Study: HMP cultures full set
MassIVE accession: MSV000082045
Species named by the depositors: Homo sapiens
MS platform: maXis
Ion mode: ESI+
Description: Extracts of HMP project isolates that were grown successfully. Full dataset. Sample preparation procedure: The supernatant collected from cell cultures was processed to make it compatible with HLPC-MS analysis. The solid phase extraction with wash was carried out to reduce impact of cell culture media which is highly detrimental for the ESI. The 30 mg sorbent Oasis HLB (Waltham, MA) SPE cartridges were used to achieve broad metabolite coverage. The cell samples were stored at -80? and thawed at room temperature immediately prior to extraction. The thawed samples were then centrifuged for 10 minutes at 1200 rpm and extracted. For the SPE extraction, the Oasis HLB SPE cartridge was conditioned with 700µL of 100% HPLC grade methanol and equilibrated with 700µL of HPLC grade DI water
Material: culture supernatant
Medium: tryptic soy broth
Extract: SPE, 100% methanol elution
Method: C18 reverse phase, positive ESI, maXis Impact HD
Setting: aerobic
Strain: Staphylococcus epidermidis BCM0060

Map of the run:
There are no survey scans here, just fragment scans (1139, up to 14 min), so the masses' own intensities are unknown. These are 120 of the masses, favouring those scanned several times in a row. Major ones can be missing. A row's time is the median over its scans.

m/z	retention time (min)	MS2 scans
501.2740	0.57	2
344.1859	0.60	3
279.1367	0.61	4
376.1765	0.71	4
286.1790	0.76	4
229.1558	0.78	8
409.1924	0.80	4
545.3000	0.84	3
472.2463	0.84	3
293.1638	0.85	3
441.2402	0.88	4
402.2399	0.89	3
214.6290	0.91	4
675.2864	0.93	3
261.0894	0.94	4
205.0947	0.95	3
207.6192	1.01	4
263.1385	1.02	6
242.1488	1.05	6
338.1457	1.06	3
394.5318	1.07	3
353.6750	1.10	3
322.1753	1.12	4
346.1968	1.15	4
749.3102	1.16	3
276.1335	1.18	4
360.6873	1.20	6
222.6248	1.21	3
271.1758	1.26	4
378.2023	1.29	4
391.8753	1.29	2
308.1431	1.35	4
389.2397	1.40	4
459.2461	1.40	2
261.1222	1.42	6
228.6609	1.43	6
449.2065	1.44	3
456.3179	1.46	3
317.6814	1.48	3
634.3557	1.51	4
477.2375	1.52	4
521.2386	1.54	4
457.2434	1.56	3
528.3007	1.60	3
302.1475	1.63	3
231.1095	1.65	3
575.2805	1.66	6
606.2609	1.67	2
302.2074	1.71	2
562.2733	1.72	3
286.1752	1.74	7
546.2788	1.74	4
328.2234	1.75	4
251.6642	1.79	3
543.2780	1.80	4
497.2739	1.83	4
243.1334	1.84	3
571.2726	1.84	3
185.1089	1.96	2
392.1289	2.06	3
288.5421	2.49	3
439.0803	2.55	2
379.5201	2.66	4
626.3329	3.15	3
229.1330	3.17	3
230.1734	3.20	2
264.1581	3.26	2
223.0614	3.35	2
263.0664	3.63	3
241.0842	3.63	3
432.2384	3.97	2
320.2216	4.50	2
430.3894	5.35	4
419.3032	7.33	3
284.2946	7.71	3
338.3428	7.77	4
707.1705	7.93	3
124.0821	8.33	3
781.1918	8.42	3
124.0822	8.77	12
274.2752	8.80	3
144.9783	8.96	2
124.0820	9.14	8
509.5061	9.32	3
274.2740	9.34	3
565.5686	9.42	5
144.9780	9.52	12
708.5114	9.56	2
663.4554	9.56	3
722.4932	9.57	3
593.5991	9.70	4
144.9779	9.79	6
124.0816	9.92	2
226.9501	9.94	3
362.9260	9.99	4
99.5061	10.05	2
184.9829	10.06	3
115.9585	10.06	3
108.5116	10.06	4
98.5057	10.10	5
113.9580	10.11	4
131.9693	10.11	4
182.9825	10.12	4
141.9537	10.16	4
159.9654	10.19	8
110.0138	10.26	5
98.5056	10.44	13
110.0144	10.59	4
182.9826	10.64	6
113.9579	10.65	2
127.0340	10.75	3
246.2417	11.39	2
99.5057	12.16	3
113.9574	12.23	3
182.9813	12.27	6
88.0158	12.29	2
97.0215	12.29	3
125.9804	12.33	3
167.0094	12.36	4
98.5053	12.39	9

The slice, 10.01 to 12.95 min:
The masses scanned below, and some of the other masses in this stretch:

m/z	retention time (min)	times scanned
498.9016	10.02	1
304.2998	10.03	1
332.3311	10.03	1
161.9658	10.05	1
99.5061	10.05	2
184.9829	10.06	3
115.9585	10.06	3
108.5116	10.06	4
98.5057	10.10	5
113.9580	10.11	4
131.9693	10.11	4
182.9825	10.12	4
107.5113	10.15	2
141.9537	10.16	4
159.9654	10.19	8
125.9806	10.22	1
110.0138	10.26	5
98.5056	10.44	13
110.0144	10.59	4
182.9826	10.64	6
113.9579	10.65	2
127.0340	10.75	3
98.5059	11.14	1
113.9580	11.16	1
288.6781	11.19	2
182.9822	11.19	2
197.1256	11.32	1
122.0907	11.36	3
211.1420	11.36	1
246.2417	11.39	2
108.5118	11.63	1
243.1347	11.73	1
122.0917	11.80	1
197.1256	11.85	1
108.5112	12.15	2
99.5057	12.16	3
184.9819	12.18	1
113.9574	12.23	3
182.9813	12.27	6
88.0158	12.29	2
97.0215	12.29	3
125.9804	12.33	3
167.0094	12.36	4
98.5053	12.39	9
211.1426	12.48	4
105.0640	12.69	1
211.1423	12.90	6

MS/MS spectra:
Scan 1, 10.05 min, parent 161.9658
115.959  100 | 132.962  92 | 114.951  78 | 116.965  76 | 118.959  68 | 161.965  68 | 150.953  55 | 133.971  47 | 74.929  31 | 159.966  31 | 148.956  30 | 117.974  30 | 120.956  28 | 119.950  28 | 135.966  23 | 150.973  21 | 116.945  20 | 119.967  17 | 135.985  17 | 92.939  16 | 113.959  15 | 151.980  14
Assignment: Neutral losses: CO to 133.971, HNCO to 118.959, CH2O2 to 115.959. Formula: undetermined. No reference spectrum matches.

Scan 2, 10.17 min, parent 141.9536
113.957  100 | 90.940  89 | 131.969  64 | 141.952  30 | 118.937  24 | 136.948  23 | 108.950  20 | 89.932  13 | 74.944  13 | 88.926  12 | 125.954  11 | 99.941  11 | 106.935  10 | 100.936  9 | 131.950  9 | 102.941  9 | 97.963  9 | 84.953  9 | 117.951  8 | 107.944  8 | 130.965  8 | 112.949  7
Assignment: Likely inorganic or metal-containing ion. (p = 0.80)

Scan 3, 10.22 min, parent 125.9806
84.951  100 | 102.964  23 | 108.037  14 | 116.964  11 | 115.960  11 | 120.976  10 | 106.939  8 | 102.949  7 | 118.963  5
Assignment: Likely inorganic or metal-containing ion. (p = 0.80)

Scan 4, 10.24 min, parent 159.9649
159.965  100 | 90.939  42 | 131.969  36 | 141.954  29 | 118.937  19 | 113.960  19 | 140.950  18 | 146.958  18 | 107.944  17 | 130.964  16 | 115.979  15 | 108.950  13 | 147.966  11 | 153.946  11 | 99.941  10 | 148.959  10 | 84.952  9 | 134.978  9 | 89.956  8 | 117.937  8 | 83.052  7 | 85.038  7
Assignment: Likely inorganic or metal-containing ion. This scan alone may not settle the call. (p = 0.68)

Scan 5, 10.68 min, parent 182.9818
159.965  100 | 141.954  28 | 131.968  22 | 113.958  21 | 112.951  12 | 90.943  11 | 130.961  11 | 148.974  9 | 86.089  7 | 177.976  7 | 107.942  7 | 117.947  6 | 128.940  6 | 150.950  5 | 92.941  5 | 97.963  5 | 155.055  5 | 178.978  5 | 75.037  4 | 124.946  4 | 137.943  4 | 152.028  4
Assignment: Likely inorganic or metal-containing ion. (p = 0.80)

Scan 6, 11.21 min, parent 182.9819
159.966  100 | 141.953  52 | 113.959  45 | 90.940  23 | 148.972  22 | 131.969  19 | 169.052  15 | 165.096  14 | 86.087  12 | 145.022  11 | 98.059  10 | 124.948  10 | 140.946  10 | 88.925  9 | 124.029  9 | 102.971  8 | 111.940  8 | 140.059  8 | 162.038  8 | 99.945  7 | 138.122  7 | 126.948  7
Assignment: Likely inorganic or metal-containing ion. This scan alone may not settle the call. (p = 0.76)

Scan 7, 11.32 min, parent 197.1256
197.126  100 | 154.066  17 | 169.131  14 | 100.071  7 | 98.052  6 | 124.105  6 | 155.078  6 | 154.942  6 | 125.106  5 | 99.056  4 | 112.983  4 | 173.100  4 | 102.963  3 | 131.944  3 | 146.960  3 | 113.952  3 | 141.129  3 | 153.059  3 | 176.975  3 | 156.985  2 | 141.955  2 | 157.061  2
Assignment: Neutral losses: CO to 169.131, C3H6 to 155.078. Formula: undetermined. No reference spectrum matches.

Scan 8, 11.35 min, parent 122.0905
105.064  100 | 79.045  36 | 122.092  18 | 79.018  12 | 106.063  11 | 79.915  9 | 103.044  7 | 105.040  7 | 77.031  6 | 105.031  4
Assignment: Neutral losses: NH3 to 105.064. Formula: undetermined. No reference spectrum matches.

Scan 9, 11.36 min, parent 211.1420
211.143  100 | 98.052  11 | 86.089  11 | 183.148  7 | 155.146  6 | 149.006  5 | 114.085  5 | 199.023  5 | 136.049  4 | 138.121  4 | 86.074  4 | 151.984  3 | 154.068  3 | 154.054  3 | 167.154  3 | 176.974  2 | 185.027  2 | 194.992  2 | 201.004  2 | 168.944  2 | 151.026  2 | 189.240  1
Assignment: Neutral losses: CO to 183.148. Small ions: 167.154 C10H19N2+. Formula: undetermined. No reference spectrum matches.

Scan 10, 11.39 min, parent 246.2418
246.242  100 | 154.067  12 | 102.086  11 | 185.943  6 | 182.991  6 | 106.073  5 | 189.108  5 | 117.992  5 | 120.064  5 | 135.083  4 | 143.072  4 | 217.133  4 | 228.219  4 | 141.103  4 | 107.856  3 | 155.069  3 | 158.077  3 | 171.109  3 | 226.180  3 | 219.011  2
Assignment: The ion is C14H32NO2+. This scan alone may not settle the call.

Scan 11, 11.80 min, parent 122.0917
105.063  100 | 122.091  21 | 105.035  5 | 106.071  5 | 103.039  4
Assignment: Tentative composition C3H12N3O2+. This scan alone may not settle the call.

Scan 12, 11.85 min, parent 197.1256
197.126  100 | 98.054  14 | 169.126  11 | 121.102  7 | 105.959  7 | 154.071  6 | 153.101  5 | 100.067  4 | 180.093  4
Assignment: Tentative composition C8H18N2NaO2+. This scan alone may not settle the call.

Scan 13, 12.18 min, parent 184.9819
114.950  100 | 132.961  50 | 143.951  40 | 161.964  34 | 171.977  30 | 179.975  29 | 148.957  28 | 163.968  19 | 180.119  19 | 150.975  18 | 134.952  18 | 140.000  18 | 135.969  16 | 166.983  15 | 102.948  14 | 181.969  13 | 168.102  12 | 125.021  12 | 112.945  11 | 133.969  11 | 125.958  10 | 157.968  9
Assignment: Likely inorganic or metal-containing ion. This scan alone may not settle the call. (p = 0.76)

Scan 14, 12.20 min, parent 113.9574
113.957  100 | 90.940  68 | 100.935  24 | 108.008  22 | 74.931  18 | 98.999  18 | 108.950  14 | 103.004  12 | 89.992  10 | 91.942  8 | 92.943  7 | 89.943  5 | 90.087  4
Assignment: Likely inorganic or metal-containing ion. (p = 0.80)

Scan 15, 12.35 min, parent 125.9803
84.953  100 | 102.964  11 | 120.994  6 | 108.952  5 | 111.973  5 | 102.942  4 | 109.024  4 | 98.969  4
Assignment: Likely inorganic or metal-containing ion. This scan alone may not settle the call. (p = 0.76)

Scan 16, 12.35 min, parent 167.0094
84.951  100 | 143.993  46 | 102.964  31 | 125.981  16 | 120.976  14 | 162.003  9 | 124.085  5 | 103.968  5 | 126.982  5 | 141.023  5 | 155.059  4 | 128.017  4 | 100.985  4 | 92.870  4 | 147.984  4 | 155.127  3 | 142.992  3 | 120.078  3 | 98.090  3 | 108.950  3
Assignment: Likely inorganic or metal-containing ion. (p = 0.80)

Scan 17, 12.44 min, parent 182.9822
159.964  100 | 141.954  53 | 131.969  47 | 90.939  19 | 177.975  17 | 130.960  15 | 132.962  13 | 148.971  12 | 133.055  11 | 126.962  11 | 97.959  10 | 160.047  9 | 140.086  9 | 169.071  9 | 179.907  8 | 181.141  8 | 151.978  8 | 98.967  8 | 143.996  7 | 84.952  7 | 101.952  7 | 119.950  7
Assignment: Likely inorganic or metal-containing ion. This scan alone may not settle the call. (p = 0.66)

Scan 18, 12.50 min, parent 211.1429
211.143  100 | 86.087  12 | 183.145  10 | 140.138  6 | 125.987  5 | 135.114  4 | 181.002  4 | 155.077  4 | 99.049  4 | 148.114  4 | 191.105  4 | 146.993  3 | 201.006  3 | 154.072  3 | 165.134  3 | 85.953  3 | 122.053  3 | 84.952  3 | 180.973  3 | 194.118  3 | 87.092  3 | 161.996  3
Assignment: Tentative composition C11H19N2O2+. This scan alone may not settle the call.

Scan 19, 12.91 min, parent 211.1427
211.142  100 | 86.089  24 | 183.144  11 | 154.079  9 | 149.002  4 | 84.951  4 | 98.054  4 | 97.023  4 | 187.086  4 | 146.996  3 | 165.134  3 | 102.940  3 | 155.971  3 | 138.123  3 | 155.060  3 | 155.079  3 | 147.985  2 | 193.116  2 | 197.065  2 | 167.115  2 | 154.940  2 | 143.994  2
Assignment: The ion is C11H19N2O2+. This scan alone may not settle the call.

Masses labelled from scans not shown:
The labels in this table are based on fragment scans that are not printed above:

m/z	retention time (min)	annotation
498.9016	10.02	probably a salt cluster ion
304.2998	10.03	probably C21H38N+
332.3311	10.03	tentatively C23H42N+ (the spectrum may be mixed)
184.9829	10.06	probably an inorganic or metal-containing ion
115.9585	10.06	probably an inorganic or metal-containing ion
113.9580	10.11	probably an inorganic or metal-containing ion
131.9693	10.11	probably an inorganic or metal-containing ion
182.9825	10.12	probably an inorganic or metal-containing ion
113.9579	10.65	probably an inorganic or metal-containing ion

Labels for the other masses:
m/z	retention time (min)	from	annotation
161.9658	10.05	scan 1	unlabelled
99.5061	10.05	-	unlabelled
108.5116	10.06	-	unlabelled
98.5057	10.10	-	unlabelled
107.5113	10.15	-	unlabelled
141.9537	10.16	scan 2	probably an inorganic or metal-containing ion
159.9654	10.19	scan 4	probably an inorganic or metal-containing ion
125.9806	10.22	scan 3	probably an inorganic or metal-containing ion
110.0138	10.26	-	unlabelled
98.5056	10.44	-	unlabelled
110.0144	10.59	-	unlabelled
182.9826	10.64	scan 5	probably an inorganic or metal-containing ion
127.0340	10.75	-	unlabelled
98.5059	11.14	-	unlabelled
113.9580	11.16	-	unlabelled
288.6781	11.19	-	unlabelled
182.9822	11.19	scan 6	probably an inorganic or metal-containing ion
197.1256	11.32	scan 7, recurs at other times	unlabelled (perhaps background, or a peak's tail)
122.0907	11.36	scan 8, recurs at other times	unlabelled (perhaps background, or a peak's tail)
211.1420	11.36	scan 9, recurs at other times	unlabelled (perhaps background, or a peak's tail)
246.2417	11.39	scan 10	probably C14H32NO2+
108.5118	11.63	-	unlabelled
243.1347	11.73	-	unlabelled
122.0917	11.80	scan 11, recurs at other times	tentatively C3H12N3O2+ (perhaps background, or a peak's tail)
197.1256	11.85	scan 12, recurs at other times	tentatively C8H18N2NaO2+ (perhaps background, or a peak's tail)
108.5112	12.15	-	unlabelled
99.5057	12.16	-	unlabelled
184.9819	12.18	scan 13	probably an inorganic or metal-containing ion
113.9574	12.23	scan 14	probably an inorganic or metal-containing ion
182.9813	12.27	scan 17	probably an inorganic or metal-containing ion
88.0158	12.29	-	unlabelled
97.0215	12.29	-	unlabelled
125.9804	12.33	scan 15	probably an inorganic or metal-containing ion
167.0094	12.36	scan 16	probably an inorganic or metal-containing ion
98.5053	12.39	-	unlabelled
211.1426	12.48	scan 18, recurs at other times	tentatively C11H19N2O2+ (perhaps background, or a peak's tail)
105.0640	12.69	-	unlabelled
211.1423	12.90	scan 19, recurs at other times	probably C11H19N2O2+ (perhaps background, or a peak's tail)